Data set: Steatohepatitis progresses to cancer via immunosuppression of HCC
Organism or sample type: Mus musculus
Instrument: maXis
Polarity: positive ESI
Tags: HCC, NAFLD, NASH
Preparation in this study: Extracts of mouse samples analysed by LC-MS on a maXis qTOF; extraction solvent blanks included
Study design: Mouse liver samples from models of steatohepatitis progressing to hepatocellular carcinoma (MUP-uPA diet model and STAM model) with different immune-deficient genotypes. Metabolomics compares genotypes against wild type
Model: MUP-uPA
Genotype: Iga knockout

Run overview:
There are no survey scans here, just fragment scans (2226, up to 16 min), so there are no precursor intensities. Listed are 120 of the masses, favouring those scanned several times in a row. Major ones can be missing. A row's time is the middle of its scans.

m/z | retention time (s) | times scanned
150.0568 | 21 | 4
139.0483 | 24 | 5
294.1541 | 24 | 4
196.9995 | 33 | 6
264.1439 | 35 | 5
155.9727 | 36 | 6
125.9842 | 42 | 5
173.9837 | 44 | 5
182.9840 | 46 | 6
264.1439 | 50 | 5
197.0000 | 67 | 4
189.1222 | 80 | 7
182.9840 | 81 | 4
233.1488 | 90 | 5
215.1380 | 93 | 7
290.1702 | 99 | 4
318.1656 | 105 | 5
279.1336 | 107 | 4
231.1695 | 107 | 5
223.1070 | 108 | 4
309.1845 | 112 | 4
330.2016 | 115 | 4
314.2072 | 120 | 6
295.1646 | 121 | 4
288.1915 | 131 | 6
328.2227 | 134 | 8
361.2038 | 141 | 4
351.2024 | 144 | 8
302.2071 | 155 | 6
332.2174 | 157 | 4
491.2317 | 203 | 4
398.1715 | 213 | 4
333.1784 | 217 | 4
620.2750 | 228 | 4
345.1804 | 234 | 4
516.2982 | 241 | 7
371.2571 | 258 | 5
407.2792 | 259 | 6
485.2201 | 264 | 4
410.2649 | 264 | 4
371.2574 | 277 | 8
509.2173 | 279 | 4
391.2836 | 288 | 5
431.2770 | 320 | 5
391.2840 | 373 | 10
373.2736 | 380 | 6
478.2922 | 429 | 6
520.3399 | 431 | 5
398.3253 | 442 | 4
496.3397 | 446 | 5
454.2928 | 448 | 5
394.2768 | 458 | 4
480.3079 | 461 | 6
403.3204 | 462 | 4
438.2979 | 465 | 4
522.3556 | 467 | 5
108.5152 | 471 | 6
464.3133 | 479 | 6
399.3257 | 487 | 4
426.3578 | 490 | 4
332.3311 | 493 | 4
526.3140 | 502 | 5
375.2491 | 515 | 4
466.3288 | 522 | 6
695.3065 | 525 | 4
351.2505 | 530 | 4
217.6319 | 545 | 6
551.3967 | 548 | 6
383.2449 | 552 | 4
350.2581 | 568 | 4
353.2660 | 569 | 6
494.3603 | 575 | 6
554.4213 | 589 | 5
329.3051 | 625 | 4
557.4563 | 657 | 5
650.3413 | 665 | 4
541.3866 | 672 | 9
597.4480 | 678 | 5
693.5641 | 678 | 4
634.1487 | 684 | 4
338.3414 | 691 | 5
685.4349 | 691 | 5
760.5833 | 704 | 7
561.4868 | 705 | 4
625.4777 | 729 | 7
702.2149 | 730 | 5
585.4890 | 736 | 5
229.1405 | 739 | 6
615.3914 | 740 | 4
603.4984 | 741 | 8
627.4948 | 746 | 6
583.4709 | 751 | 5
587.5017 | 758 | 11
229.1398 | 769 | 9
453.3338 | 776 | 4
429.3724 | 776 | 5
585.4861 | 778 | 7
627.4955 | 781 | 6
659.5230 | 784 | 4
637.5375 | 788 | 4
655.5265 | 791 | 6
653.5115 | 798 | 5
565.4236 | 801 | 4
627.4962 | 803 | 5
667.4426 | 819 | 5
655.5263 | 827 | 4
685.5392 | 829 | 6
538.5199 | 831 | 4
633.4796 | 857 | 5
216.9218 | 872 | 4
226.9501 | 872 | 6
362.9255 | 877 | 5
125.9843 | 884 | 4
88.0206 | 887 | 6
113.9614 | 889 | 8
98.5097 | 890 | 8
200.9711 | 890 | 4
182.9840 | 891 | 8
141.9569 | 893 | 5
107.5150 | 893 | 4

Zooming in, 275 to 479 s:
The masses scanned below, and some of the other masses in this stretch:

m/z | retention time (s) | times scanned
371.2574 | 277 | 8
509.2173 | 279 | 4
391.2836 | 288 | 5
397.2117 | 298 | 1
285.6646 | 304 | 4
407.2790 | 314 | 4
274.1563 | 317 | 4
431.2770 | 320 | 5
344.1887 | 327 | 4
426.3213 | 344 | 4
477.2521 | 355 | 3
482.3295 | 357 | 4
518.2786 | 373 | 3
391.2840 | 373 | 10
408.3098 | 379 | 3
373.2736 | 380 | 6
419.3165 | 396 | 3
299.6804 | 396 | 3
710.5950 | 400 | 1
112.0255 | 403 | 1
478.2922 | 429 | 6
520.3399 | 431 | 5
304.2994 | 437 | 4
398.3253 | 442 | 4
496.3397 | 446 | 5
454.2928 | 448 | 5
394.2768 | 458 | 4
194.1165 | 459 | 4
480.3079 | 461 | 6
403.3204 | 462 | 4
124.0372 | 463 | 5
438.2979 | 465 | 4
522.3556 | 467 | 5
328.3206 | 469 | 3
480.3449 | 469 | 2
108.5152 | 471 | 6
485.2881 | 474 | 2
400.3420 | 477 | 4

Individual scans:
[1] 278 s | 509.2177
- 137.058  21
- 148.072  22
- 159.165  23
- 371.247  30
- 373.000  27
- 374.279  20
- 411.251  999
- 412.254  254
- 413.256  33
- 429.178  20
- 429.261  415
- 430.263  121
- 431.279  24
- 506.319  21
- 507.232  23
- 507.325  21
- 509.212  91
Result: C24H38NaO8S+; most likely C24H38O8S as [M+Na]+. No structure assigned. Confidence 0.96. Likely class: Steroids and steroid derivatives.
Chance of each structure for C24H38O8S [M+Na]+: CC(CCC(=O)O)C1CCC2C3C(O)CC4CC(OS(=O)(=O)O)CCC4(C)C3CC(=O)C12C (in silico) (0.13); CC(CCC(=O)O)C1CCC2C3C(OS(=O)(=O)O)CC4CC(=O)CCC4(C)C3CC(O)C12C (0.13); CC(CCC(=O)O)C1CCC2C3C(=O)CC4CC(O)CCC4(C)C3CC(OS(=O)(=O)O)C12C (in silico) (0.03); none of these (0.71)
Fragment ions: 411.251 C24H36NaO4+; 429.261 C24H38NaO5+; 509.212 precursor

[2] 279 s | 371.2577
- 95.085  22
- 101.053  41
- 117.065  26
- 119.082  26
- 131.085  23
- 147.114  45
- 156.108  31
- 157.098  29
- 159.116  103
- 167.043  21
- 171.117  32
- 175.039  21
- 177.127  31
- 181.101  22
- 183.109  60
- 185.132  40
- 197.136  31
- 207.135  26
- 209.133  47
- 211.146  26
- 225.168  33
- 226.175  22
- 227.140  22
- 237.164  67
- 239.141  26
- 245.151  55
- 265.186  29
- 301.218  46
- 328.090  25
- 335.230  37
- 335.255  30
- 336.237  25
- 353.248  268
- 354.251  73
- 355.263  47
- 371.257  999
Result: The ion is C24H35O3+. Confidence 0.99.
Fragment ions: 95.085 C7H11+; 131.085 C10H11+; 159.116 C12H15+; 171.117 C13H15+; 175.039 C10H7O3+; 177.127 C12H17O+; 181.101 C14H13+; 185.132 C14H17+; 209.133 C16H17+; 211.146 C16H19+; 227.140 C16H19O+; 237.164 C18H21+; 239.141 C17H19O+; 245.151 C16H21O2+; 301.218 C20H29O2+; 353.248 C24H33O2+; 371.257 precursor

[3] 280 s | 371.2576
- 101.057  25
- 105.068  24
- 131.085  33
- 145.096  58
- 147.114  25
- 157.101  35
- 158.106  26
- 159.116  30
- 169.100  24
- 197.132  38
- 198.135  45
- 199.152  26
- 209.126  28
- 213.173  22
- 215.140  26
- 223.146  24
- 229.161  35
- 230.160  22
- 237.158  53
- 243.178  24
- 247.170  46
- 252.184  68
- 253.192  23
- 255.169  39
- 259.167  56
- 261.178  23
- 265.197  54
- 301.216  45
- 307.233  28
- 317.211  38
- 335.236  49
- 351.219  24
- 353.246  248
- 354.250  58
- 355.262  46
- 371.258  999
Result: The ion is C24H35O3+. Confidence 0.98.
Fragment ions: 131.085 C10H11+; 157.101 C12H13+; 159.116 C12H15+; 169.100 C13H13+; 197.132 C15H17+; 223.146 C17H19+; 247.170 C16H23O2+; 253.192 C19H25+; 259.167 C17H23O2+; 265.197 C20H25+; 301.216 C20H29O2+; 317.211 C20H29O3+; 335.236 C24H31O+; 353.246 C24H33O2+; 371.258 precursor

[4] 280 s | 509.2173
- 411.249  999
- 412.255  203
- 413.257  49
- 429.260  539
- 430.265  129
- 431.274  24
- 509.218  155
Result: C24H38NaO8S+; most likely C24H38O8S as [M+Na]+. No structure assigned. Confidence 0.99. Likely class: Steroids and steroid derivatives.
Chance of each structure for C24H38O8S [M+Na]+: CC(CCC(=O)O)C1CCC2C3C(O)CC4CC(OS(=O)(=O)O)CCC4(C)C3CC(=O)C12C (in silico) (0.13); CC(CCC(=O)O)C1CCC2C3C(OS(=O)(=O)O)CC4CC(=O)CCC4(C)C3CC(O)C12C (0.13); CC(CCC(=O)O)C1CCC2C3C(=O)CC4CC(O)CCC4(C)C3CC(OS(=O)(=O)O)C12C (in silico) (0.03); none of these (0.71)
Fragment ions: 411.249 C24H36NaO4+; 429.260 C24H38NaO5+; 509.218 precursor

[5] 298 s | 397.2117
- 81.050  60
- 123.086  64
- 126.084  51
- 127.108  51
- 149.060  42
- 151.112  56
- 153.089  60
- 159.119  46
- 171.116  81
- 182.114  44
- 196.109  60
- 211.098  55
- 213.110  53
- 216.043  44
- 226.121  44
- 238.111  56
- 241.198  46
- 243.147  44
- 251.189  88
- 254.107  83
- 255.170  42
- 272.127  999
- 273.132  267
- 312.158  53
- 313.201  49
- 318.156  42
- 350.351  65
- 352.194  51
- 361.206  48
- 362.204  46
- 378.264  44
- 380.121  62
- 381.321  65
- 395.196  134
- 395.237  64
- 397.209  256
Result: Tentative composition C23H29N2O4+. This scan alone may not settle the call. Confidence 0.81.
Fragment ions: 149.060 C9H9O2+; 151.112 C10H15O+; 171.116 C13H15+; 211.098 C11H15O4+; 213.110 C11H17O4+; 226.121 C15H16NO+; 243.147 C15H19N2O+; 255.170 C13H23N2O3+; 272.127 C16H18NO3+; 312.158 C19H22NO3+; 397.209 precursor

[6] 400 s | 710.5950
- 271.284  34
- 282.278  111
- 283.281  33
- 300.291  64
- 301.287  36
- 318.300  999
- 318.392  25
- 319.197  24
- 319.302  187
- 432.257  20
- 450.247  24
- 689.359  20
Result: Formula candidates: C42H80NO7+, score 0.33. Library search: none.

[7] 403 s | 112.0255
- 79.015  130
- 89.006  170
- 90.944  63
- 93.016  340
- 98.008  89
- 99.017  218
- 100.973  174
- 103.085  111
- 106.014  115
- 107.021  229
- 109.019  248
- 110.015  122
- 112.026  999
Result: By mass alone: 99.017 C3H3N2O2+. Formula: undetermined. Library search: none.

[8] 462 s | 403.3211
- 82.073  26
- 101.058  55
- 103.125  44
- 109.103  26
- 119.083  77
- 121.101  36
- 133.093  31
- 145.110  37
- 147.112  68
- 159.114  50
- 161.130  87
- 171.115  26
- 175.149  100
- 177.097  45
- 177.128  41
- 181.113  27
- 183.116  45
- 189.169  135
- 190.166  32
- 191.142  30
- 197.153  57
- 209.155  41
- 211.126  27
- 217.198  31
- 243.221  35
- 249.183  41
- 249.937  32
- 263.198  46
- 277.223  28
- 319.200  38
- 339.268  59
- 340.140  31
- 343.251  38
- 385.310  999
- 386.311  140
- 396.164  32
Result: C26H43O3+; most likely C26H42O3 as [M+H]+. No structure assigned. Confidence 0.84.
Chance of each structure for C26H42O3 [M+H]+: CC(CCC(C)C1CCC2C3CC=C4CC(O)CCC4(C)C3CCC12C)C(=O)O (0.15); none of these (0.85)
Fragment ions: 101.058 C5H9O2+; 175.149 C13H19+; 177.128 C12H17O+; 183.116 C14H15+; 197.153 C12H21O2+; 209.155 C13H21O2+; 249.183 C16H25O2+; 263.198 C17H27O2+; 339.268 C24H35O+; 385.310 C26H41O2+

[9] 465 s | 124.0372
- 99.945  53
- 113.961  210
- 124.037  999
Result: Likely inorganic or metal-containing ion. This scan alone may not settle the call. Confidence 0.78.

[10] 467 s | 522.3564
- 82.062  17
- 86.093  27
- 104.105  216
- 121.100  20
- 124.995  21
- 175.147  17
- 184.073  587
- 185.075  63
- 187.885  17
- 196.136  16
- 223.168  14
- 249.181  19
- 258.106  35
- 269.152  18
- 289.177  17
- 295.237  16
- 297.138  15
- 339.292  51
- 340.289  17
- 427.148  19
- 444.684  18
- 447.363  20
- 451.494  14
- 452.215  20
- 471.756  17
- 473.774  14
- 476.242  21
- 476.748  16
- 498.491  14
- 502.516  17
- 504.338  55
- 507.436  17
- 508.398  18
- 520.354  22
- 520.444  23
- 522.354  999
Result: The ion is C26H53NO7P+. Confidence 0.97. Likely class: Glycerophospholipids. This scan alone may not settle the call.
Fragment ions: 184.073 C5H15NO4P+; 522.354 precursor

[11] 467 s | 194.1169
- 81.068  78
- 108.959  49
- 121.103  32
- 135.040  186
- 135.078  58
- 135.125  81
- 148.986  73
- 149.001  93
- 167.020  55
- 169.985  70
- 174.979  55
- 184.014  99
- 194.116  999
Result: Tentative composition C11H16NO2+. This scan alone may not settle the call.

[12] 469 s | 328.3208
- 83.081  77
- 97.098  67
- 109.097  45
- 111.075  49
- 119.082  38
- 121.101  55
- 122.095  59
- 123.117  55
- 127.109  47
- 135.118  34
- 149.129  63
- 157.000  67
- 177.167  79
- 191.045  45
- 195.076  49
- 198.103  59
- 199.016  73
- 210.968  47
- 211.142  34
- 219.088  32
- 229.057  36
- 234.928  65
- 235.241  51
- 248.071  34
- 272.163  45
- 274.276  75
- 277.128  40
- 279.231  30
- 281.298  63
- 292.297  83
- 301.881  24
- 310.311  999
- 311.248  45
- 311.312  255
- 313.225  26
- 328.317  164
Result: C20H42NO2+; most likely C20H41NO2 as [M+H]+. No structure assigned. Confidence 0.83.
Fragment ions: 121.101 C9H13+; 122.095 C8H12N+; 123.117 C9H15+; 235.241 C17H31+; 274.276 C16H36NO2+; 292.297 C20H38N+; 310.311 C20H40NO+; 328.317 precursor

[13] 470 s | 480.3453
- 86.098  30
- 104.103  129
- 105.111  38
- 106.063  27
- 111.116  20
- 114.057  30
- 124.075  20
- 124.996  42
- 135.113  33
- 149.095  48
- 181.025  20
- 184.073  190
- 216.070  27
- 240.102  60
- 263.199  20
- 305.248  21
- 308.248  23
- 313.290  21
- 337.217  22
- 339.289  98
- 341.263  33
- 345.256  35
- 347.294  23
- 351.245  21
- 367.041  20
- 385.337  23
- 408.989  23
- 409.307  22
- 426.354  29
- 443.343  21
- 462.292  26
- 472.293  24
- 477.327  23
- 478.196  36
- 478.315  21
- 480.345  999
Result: C24H51NO6P+; most likely C24H50NO6P as [M+H]+. No structure assigned. Confidence 0.80. Likely class: Glycerophospholipids.
Fragment ions: 86.098 C5H12N+; 106.063 C7H8N+; 111.116 C8H15+; 124.075 C7H10NO+; 149.095 C10H13O+; 181.025 C5H10O5P+; 184.073 C5H15NO4P+; 263.199 C17H27O2+; 313.290 C23H37+; 337.217 C16H34O5P+; 339.289 C21H39O3+; 345.256 C19H38O3P+; 347.294 C23H39O2+; 409.307 C21H46O5P+; 480.345 precursor

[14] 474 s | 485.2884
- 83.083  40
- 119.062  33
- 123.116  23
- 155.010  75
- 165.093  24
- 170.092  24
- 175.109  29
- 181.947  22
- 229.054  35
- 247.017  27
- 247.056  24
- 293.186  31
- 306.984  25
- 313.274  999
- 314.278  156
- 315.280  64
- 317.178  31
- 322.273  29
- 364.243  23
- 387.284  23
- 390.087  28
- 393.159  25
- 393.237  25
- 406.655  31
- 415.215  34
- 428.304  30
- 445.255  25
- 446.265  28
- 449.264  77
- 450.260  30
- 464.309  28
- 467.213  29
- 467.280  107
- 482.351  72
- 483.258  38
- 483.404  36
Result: Likely the lipid LPG 16:0 (C22H45O9P, [M+H]+). Confidence 0.86.
Fragment ions: 155.010 C3H8O5P+; 313.274 C19H37O3+; 449.264 C22H42O7P+; 467.280 C22H44O8P+

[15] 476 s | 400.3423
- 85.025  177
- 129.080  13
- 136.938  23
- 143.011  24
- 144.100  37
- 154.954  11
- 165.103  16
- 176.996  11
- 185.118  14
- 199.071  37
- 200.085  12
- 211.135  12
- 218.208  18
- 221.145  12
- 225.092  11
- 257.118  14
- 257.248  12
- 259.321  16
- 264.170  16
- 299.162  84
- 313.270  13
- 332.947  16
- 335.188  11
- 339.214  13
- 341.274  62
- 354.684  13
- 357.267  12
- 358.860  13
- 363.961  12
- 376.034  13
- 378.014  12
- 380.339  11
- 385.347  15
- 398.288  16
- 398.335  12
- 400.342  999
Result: The ion is C23H46NO4+.

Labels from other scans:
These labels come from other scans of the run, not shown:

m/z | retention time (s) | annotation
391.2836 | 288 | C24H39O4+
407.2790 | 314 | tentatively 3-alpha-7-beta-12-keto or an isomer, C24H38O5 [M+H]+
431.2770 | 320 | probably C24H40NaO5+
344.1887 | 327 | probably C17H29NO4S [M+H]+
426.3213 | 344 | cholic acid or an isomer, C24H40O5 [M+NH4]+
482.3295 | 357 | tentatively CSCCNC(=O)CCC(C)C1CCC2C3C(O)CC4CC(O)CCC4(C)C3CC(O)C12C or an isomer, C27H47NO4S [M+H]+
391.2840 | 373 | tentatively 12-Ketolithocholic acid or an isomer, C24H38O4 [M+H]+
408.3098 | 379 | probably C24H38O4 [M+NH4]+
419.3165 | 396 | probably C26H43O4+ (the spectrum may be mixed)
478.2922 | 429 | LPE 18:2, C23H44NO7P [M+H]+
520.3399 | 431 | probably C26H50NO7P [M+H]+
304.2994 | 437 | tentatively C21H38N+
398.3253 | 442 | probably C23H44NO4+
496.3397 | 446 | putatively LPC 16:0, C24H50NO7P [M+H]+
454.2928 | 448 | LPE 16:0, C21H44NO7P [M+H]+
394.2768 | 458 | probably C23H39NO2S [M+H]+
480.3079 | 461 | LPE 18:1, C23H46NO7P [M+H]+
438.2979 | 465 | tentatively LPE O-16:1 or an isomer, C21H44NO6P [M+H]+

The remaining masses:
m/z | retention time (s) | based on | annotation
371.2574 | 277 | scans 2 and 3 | C24H35O3+
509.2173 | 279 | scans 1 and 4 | probably C24H38O8S [M+Na]+
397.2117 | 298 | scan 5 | tentatively C23H29N2O4+
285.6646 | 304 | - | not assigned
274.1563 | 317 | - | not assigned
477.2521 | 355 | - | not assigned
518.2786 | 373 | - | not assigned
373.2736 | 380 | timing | probably [M+H-H2O]+ of the molecule that gives 408.3098 (C24H38O4)
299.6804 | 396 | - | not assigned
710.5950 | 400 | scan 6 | not assigned
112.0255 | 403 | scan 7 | not assigned
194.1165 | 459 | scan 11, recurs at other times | tentatively C11H16NO2+ (perhaps background, or a peak's tail)
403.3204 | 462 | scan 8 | probably C26H42O3 [M+H]+
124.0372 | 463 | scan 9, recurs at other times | probably an inorganic or metal-containing ion (perhaps background, or a peak's tail)
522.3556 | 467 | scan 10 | probably C26H53NO7P+
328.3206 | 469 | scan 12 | probably C20H41NO2 [M+H]+
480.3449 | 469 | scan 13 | probably C24H50NO6P [M+H]+
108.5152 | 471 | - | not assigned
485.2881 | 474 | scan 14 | likely LPG 16:0, C22H45O9P [M+H]+
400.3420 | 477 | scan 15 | probably C23H46NO4+

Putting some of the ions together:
- At 379 s, 2 masses probably come from one molecule, C24H38O4: 408.3098 [M+NH4]+ and 373.2736 [M+H-H2O]+.